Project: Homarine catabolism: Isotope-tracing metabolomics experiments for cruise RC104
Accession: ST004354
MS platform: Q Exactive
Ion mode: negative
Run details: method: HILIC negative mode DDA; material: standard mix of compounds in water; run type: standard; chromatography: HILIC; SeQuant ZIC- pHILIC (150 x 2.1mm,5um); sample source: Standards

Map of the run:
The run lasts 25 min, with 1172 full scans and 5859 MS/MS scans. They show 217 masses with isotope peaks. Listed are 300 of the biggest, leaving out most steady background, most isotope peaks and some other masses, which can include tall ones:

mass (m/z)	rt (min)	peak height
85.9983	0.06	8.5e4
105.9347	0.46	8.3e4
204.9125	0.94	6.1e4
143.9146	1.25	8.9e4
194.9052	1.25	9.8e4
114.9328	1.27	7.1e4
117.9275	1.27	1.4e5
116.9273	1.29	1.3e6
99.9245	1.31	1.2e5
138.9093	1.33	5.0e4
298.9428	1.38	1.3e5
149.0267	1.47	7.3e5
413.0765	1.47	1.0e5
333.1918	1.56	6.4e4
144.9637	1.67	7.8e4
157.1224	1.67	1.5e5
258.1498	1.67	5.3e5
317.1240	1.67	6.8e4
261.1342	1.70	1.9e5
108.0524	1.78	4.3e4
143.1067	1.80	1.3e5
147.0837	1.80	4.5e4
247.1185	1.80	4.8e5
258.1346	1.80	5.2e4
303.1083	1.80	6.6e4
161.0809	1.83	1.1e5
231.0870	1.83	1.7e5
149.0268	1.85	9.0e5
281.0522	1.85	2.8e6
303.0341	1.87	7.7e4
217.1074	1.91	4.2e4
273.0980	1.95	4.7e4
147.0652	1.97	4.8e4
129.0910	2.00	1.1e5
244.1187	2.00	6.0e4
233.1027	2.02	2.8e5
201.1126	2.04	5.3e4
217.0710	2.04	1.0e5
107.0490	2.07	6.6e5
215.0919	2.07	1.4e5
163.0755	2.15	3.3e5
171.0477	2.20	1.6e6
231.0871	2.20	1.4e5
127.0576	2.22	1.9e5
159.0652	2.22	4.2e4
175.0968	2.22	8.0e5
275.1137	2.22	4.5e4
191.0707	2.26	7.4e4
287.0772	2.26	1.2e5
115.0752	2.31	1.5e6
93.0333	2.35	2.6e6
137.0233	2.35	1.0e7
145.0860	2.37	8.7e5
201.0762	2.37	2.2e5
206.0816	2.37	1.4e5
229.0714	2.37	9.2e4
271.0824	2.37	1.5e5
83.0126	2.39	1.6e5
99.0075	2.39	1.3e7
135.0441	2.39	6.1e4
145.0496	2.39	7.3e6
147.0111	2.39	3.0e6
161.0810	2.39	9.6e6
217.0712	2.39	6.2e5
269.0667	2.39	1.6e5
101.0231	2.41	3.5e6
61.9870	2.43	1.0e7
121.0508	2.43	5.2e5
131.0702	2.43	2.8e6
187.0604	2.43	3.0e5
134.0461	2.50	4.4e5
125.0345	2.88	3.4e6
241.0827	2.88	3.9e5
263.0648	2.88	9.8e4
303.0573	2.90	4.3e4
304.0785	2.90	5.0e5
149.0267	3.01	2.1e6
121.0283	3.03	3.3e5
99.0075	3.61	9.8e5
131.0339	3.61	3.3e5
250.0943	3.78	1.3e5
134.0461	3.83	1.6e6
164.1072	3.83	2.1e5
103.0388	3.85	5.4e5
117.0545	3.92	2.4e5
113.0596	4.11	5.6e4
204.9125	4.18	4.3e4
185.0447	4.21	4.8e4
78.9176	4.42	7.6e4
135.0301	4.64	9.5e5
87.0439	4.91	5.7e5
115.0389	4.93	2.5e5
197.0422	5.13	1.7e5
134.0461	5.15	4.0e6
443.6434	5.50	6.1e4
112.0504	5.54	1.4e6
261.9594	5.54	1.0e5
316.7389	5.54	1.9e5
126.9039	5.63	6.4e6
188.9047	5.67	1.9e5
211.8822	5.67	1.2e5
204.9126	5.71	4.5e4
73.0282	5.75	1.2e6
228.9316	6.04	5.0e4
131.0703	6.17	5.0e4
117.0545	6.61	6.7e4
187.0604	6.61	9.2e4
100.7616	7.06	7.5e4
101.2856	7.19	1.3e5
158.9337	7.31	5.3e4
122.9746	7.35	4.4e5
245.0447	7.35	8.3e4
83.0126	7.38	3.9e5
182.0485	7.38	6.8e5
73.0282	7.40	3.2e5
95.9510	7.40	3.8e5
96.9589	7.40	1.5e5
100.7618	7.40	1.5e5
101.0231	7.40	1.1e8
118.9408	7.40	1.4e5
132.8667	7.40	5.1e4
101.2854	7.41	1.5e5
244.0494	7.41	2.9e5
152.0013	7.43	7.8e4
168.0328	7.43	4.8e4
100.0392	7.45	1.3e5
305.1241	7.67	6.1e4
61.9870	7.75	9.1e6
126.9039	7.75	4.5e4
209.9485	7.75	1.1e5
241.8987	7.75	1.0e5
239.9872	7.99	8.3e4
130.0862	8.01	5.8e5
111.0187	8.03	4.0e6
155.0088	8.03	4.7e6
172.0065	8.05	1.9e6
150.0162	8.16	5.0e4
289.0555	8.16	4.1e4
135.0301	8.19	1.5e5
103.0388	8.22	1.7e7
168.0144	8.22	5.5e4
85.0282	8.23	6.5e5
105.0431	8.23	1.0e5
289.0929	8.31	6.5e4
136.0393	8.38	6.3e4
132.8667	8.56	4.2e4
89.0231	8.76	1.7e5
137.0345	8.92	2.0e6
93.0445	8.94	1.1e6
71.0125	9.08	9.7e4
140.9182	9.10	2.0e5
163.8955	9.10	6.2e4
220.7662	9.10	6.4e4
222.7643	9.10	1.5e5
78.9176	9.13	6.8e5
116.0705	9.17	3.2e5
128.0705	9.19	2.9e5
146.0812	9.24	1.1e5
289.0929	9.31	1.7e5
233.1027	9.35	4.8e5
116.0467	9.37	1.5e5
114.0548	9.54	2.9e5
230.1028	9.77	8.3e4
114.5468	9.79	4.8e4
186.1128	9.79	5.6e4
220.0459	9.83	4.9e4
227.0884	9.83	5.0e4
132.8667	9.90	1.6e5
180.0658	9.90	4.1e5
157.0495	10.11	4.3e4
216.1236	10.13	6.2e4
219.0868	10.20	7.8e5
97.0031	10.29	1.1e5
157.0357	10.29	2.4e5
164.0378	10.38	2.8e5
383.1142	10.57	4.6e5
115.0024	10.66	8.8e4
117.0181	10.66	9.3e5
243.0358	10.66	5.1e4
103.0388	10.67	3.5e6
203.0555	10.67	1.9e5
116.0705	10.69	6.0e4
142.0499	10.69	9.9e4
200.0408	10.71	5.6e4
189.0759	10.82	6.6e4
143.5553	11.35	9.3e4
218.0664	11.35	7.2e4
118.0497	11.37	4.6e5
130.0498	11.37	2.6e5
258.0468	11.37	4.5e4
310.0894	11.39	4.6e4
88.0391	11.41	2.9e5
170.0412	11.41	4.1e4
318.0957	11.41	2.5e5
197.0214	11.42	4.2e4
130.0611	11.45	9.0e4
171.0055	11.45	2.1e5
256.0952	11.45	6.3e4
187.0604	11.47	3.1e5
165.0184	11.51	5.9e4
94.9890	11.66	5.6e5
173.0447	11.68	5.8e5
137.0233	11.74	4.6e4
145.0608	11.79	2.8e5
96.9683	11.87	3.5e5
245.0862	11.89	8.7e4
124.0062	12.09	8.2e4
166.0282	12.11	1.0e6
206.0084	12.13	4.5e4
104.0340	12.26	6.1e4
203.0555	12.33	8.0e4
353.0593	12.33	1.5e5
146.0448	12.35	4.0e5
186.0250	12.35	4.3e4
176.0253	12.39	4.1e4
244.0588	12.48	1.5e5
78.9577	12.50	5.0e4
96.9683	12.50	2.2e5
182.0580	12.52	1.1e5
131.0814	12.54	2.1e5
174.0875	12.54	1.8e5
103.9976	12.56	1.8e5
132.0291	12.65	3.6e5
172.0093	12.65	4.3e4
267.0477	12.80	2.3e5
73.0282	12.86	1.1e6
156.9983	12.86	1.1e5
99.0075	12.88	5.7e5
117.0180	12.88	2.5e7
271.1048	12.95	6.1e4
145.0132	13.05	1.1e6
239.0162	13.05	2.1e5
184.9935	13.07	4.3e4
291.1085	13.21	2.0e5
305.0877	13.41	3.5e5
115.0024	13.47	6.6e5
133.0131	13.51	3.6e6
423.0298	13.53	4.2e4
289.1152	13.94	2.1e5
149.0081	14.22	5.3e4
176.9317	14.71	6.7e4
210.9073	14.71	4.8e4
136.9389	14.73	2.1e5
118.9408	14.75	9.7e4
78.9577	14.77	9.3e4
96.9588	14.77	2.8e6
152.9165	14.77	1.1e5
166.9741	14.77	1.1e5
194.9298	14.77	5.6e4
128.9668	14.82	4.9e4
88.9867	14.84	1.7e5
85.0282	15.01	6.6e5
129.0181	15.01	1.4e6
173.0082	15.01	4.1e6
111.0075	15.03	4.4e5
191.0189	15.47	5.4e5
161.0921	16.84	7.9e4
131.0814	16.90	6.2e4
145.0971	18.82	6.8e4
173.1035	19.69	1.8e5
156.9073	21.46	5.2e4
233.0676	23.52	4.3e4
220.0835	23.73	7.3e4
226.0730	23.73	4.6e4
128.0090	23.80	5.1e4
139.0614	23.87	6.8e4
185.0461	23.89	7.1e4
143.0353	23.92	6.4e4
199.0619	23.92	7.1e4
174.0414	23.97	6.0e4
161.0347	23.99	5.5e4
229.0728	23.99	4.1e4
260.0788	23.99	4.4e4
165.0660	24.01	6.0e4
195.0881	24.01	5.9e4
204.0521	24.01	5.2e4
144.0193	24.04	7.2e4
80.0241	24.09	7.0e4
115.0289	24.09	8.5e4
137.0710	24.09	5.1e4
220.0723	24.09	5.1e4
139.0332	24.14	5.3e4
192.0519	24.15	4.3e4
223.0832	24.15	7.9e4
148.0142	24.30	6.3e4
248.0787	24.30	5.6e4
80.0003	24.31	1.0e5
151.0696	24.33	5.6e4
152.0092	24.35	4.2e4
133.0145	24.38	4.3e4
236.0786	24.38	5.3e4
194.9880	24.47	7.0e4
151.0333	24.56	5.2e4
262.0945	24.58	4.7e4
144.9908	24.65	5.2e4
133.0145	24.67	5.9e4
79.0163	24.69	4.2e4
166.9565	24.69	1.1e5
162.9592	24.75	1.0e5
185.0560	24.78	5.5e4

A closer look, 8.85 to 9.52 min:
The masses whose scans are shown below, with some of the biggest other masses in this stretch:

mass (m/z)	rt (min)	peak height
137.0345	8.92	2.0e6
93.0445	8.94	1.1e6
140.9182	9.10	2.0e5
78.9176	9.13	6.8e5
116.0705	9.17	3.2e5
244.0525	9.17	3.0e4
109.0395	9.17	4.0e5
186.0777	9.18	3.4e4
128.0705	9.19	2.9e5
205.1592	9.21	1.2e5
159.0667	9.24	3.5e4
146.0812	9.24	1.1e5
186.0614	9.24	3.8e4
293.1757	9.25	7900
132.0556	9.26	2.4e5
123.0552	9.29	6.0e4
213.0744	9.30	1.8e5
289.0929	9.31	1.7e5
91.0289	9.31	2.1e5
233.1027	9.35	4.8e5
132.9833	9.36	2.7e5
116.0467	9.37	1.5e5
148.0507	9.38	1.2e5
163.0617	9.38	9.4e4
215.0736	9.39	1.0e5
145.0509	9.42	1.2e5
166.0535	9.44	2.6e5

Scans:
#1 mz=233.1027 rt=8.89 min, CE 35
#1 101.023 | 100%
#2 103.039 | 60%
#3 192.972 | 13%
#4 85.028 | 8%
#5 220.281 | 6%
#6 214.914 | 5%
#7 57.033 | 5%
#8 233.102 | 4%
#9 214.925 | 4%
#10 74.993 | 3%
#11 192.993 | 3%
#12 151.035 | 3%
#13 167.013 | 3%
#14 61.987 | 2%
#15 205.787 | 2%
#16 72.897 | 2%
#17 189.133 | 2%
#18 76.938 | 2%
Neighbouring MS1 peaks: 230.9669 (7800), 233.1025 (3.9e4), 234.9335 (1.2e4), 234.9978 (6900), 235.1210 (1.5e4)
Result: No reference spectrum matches. Tentative formulas, best first: C10H17O6- 0.69. Top candidate: [M-H]- of C10H18O6. If C10H17O6-: peaks explained: 103.039 C4H7O3-, 101.023 C4H5O3-, 85.028 C4H5O2-, 57.033 C3H5O-.

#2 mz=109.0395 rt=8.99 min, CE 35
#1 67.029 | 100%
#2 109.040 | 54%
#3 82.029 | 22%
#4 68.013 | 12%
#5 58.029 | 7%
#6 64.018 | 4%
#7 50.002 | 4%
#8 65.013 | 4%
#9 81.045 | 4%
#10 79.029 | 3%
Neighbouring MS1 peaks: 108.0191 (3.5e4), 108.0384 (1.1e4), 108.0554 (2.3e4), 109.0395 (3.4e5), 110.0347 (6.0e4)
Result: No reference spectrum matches. No formula scored well. Neutral losses: HCN to 82.029, C2H2O to 67.029. Low-mass fragments fit 82.029 C4H4NO-, 68.013 C3H2NO-, 67.029 C3H3N2-.

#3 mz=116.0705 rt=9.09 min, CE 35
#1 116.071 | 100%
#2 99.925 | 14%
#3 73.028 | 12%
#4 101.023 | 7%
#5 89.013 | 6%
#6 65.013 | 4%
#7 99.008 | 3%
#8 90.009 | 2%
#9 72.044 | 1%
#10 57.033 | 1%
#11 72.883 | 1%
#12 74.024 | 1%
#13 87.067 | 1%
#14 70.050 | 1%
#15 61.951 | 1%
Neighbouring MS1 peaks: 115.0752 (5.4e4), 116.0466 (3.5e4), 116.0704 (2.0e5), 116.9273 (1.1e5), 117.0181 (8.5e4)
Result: Ion C5H10NO2-, likely [M-H]- of C5H11NO2; structure open.

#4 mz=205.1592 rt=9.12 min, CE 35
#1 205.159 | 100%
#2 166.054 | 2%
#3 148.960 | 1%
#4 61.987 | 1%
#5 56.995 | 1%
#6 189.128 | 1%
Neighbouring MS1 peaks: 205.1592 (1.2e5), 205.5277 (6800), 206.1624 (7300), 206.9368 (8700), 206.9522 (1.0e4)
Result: Ion formula probably C14H21O-.

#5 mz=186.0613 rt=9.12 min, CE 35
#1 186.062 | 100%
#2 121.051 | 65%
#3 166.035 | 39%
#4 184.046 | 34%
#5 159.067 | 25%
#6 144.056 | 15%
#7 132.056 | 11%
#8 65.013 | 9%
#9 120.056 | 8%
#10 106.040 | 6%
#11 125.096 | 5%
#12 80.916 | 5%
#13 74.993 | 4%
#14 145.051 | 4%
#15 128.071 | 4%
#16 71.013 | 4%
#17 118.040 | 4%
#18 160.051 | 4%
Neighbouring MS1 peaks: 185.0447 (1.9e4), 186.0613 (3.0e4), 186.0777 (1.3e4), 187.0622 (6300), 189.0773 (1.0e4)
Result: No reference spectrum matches. No formula scored well.

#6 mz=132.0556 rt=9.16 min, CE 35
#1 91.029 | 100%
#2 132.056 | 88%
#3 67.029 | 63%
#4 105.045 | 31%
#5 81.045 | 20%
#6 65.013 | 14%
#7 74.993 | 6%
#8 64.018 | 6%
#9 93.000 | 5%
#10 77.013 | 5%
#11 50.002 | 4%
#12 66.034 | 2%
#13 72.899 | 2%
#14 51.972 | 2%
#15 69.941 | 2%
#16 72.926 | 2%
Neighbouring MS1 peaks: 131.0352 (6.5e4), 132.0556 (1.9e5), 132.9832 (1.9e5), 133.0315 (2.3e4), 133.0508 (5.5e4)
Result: Ion formula probably C7H6N3-. This ion alone may not settle the call. (p = 0.51).
Annotated peaks: 132.056 C7H6N3- (precursor); 105.045 C6H5N2- (loss of HCN); 91.029 C5H3N2- (loss of C2H3N); 77.013 C4HN2- (loss of C3H5N); 67.029 C3H3N2- (loss of C4H3N); 65.013 C3HN2- (loss of C4H5N); 64.018 C4H2N- (loss of C3H4N2)

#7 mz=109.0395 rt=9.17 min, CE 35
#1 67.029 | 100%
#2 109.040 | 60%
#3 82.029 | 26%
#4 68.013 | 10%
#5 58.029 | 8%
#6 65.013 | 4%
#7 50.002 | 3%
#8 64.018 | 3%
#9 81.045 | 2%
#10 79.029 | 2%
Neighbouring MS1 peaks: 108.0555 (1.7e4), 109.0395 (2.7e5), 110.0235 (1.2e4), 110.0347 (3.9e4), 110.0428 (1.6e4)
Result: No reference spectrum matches. No formula scored well. Neutral losses: HCN to 82.029, C2H2O to 67.029. Low-mass fragments fit 82.029 C4H4NO-, 68.013 C3H2NO-, 67.029 C3H3N2-.

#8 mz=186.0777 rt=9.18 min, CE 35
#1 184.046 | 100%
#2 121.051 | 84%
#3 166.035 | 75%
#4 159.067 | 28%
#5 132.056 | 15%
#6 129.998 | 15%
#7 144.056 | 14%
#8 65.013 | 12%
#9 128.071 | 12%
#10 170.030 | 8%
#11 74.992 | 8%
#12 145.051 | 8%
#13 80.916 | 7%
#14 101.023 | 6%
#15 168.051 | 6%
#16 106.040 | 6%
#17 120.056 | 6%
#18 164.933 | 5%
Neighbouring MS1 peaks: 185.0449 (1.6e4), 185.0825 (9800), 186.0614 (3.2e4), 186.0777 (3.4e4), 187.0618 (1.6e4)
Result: Ion formula probably C9H8N5-. This spectrum alone may not be enough to confirm it.

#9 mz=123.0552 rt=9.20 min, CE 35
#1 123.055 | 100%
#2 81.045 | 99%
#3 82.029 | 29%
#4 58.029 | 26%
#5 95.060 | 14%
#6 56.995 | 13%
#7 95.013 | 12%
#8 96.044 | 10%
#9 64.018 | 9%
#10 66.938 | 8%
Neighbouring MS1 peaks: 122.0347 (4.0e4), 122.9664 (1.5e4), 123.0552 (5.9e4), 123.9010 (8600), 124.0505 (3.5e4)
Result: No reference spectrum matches. No formula scored well. Neutral losses: CO to 95.060, C2H2O to 81.045. Low-mass fragments fit 95.060 C5H7N2-, 82.029 C4H4NO-, 81.045 C4H5N2-.

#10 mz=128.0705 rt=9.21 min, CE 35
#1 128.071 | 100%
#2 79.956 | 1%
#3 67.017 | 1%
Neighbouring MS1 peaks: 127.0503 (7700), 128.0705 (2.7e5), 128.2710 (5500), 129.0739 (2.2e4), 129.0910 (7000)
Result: Ion formula probably C6H10NO2-. This ion alone may not settle the call.

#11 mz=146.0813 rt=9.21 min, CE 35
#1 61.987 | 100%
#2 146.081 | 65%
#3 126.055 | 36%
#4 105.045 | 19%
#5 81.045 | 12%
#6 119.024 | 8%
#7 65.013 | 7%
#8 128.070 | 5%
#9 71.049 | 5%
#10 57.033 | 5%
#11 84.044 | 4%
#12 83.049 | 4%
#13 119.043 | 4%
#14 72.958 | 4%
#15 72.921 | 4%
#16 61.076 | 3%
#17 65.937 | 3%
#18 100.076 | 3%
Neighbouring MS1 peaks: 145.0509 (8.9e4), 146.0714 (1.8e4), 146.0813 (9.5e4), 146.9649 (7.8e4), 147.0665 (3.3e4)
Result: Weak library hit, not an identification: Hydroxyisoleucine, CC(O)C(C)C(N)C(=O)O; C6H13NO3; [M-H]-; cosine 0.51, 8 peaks. Tentative formulas, best first: C6H12NO3- 0.92. If C6H12NO3-: assigned product ions: 128.070 C6H10NO2-, 71.049 C4H7O-, 57.033 C3H5O-.

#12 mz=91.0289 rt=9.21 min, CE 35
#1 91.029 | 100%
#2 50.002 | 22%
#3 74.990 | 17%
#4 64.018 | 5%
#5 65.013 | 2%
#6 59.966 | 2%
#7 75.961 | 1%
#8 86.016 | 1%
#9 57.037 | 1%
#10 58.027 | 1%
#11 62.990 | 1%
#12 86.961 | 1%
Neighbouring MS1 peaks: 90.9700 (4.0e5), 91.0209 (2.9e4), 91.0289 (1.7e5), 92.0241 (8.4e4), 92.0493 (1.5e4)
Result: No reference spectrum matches. No formula scored well. Low-mass fragments fit 64.018 C4H2N-. The spectrum may be mixed.

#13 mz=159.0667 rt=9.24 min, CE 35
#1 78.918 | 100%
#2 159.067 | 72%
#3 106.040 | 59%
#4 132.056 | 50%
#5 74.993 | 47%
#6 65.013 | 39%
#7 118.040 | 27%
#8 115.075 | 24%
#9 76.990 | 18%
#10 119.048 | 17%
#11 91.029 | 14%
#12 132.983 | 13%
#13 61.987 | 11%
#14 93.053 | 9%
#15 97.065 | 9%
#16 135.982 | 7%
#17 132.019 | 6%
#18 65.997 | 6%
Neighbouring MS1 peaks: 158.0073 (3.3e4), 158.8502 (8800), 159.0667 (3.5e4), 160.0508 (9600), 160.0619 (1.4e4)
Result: Ion formula probably C8H7N4-. This scan alone may not settle the call.

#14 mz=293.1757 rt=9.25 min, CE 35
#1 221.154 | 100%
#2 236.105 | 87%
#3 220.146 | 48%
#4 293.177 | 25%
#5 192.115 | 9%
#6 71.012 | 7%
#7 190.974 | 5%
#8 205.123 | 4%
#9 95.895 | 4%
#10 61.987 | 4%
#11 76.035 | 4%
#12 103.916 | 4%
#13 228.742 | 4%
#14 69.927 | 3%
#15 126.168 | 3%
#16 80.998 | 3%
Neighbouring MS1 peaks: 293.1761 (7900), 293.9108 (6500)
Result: Ion formula probably C17H25O4-. This spectrum alone may not be enough to confirm it.

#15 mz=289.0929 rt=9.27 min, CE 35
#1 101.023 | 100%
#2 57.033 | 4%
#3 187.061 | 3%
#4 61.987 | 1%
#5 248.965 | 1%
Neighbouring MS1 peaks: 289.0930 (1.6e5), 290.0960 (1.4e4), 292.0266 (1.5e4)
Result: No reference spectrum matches. Tentative formulas, best first: C12H17O8- 0.88. Top candidate: [M-H]- of C12H18O8. Low-mass fragments fit 101.023 C4H5O3-.

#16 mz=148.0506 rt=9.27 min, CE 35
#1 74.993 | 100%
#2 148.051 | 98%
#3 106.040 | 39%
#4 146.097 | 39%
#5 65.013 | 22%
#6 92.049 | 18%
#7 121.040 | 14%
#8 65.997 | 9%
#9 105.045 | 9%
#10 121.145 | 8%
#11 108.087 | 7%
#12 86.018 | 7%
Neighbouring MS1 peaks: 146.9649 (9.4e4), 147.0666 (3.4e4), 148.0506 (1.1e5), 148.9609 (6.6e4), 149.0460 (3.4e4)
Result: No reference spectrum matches. No formula scored well. Neutral losses: HCN to 121.040, C2H2O to 106.040. Low-mass fragments fit 105.045 C6H5N2-, 92.049 C6H6N-.

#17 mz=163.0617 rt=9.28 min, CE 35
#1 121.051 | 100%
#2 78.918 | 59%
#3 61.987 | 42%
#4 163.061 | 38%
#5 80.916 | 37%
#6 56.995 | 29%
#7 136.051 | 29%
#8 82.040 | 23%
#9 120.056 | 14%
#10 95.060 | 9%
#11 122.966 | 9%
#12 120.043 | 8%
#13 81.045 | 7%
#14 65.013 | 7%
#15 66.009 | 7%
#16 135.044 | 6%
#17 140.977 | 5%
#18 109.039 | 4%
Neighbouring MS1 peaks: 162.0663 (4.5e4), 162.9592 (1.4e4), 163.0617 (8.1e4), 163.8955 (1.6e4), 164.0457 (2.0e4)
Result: Ion formula probably C7H7N4O-. This spectrum alone may not be enough to confirm it.

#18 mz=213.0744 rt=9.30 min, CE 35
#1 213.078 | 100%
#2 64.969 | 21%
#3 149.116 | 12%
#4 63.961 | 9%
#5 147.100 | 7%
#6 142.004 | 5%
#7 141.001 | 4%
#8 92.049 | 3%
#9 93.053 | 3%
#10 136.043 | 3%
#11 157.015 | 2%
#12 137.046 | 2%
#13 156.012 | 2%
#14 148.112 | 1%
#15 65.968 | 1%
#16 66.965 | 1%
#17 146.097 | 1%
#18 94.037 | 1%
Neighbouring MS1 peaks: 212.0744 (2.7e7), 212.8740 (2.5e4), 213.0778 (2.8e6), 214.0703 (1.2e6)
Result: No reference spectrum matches. No formula scored well. Low-mass fragments fit 92.049 C6H6N-. The spectrum may be mixed.

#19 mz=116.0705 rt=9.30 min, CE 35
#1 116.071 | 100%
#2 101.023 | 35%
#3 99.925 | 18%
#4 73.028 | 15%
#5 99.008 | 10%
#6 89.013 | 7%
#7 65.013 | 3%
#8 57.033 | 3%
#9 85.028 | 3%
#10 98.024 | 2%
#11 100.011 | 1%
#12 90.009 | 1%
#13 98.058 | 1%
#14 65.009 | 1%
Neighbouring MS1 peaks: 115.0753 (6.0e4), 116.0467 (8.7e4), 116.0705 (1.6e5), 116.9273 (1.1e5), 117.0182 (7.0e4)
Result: Ion formula probably C5H10NO2-.

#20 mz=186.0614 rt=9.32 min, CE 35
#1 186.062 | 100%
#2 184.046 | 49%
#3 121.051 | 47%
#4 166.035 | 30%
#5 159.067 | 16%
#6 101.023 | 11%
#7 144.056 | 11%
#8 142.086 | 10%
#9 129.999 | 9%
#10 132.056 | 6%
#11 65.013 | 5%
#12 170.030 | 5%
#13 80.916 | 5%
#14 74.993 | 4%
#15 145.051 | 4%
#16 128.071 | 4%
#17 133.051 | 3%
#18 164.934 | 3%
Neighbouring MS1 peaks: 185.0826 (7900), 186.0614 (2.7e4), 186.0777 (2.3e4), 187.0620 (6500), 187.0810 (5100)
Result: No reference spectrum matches. No formula scored well. Neutral losses: C4H8 to 129.999.

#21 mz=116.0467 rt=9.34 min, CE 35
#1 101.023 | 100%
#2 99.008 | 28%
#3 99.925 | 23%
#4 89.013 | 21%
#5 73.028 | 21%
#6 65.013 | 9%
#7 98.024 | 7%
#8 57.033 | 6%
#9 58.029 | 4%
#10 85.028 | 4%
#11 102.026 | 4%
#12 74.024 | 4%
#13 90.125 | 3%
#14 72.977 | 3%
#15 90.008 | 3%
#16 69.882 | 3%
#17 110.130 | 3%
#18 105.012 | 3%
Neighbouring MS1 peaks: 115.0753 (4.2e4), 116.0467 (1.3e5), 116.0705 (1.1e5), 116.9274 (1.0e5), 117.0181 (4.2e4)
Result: Ion formula probably C3H6N3O2-. (p = 0.57) The spectrum may be mixed.
Annotated peaks: 58.029 C2H4NO- (loss of CH2N2O)

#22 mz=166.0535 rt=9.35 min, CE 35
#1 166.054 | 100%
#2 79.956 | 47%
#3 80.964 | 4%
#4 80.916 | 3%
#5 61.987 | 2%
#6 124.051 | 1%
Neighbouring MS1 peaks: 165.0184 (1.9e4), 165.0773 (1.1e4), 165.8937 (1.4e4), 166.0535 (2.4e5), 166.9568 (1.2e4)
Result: Likely inorganic or metal-containing ion. (p = 0.80)

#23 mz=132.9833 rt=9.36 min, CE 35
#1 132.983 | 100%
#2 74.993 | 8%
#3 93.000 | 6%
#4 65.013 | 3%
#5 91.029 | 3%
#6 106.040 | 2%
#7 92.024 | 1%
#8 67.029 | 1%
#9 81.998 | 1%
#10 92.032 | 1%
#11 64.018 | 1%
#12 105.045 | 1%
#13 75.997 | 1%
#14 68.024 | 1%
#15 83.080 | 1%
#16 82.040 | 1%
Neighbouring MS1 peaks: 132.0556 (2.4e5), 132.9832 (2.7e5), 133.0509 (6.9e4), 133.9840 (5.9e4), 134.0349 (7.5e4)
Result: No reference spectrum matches. No formula scored well.

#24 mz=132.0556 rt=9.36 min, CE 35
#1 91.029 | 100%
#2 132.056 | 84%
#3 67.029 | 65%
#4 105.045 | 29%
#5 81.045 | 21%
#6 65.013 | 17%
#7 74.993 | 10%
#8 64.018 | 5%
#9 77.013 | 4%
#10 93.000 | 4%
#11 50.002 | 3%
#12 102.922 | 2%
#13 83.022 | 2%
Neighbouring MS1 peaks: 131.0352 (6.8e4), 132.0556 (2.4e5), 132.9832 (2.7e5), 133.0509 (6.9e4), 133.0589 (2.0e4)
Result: Ion formula probably C7H6N3-. This spectrum alone may not be enough to confirm it. (p = 0.67).
Annotated peaks: 132.056 C7H6N3- (precursor); 105.045 C6H5N2- (loss of HCN); 91.029 C5H3N2- (loss of C2H3N); 77.013 C4HN2- (loss of C3H5N); 67.029 C3H3N2- (loss of C4H3N); 65.013 C3HN2- (loss of C4H5N); 64.018 C4H2N- (loss of C3H4N2)

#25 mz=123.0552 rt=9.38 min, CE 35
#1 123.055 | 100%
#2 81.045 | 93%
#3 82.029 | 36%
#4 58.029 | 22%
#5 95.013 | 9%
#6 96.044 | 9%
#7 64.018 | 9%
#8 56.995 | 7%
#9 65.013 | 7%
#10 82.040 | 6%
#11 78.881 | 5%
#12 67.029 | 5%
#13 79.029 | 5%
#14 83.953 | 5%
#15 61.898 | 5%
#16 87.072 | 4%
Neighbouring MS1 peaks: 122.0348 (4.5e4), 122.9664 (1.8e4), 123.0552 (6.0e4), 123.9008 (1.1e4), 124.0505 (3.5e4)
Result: Ion C6H7N2O-, likely [M-H]- of C6H8N2O; structure open. This scan alone may not settle the call. (p = 0.78).
Annotated peaks: 123.055 C6H7N2O- (precursor); 96.044 C5H6NO- (loss of HCN); 82.029 C4H4NO- (loss of C2H3N); 81.045 C4H5N2- (loss of C2H2O); 79.029 C4H3N2- (loss of C2H4O); 67.029 C3H3N2- (loss of C3H4O); 65.013 C3HN2- (loss of C3H6O); 64.018 C4H2N- (loss of C2H5NO); 58.029 C2H4NO- (loss of C4H3N)

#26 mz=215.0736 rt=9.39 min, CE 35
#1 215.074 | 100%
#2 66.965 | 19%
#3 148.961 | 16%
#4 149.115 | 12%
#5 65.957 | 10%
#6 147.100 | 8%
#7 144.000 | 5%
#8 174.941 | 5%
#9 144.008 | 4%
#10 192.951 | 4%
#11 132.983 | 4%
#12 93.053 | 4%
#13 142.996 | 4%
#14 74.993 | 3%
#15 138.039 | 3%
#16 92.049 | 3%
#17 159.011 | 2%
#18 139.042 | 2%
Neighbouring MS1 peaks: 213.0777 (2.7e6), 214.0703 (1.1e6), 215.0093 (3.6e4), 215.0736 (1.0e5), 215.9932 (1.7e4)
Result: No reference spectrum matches. No formula scored well. Neutral losses: C4H8 to 159.011.

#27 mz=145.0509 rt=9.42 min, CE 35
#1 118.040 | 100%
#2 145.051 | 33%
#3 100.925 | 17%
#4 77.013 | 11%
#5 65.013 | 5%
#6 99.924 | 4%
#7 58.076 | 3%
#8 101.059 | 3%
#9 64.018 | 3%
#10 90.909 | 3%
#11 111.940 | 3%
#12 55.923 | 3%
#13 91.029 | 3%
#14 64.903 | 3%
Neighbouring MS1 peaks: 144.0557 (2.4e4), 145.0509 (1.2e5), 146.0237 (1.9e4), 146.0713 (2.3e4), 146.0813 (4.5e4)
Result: Ion C7H5N4-, likely [M-H]- of C7H6N4; structure open. (p = 0.78).
Annotated peaks: 145.051 C7H5N4- (precursor); 118.040 C6H4N3- (loss of HCN); 77.013 C4HN2- (loss of C3H4N2); 65.013 C3HN2- (loss of C4H4N2)

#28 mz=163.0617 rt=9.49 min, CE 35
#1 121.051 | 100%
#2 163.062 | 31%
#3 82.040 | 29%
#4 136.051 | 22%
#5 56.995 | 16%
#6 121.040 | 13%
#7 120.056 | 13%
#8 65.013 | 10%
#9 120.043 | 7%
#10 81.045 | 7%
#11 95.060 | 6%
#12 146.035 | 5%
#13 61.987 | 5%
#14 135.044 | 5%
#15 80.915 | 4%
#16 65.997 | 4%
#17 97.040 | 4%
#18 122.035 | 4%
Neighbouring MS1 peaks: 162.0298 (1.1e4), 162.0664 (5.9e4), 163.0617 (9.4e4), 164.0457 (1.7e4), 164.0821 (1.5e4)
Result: Ion formula probably C7H7N4O-. This ion alone may not settle the call. (p = 0.54).
Annotated peaks: 163.062 C7H7N4O- (precursor); 146.035 C7H4N3O- (loss of NH3); 136.051 C6H6N3O- (loss of HCN); 121.051 C5H5N4- (loss of C2H2O); 121.040 C6H5N2O- (loss of CH2N2); 120.056 C6H6N3- (loss of HNCO); 95.060 C5H7N2- (loss of C2N2O); 82.040 C3H4N3- (loss of C4H3NO); 81.045 C4H5N2- (loss of C3H2N2O); 65.997 C3NO- (loss of C4H7N3); 65.013 C3HN2- (loss of C4H6N2O)

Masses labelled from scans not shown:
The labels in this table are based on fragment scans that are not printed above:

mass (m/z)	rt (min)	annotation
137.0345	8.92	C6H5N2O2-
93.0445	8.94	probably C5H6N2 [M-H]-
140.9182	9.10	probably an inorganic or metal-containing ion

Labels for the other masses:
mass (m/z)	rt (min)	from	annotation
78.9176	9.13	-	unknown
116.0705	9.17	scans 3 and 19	probably C5H11NO2 [M-H]-
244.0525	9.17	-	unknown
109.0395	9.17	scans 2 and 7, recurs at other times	unknown (perhaps background, or a peak's tail)
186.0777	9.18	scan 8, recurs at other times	tentatively C9H8N5- (perhaps background, or a peak's tail)
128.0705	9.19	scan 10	tentatively C6H10NO2-
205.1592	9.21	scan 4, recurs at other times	tentatively C14H21O- (perhaps background, or a peak's tail)
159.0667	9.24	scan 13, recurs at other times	tentatively C8H7N4- (perhaps background, or a peak's tail)
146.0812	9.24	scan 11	unknown
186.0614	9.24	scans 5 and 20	unknown
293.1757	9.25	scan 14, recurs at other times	tentatively C17H25O4- (perhaps background, or a peak's tail)
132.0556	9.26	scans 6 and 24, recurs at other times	tentatively C7H6N3- (perhaps background, or a peak's tail)
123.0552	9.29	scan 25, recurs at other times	probably C6H8N2O [M-H]- (perhaps background, or a peak's tail)
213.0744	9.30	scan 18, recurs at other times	unknown (perhaps background, or a peak's tail)
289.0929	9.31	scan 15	unknown
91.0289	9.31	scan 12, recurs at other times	unknown (perhaps background, or a peak's tail)
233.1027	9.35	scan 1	unknown
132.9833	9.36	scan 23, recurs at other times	unknown (perhaps background, or a peak's tail)
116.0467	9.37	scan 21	tentatively C3H6N3O2- (the spectrum may be mixed)
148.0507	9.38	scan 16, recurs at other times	unknown (perhaps background, or a peak's tail)
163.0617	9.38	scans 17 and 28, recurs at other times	tentatively C7H7N4O- (perhaps background, or a peak's tail)
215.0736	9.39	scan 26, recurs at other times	unknown (perhaps background, or a peak's tail)
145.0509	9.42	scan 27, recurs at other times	probably C7H6N4 [M-H]- (perhaps background, or a peak's tail)
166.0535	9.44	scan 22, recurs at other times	probably an inorganic or metal-containing ion (perhaps background, or a peak's tail)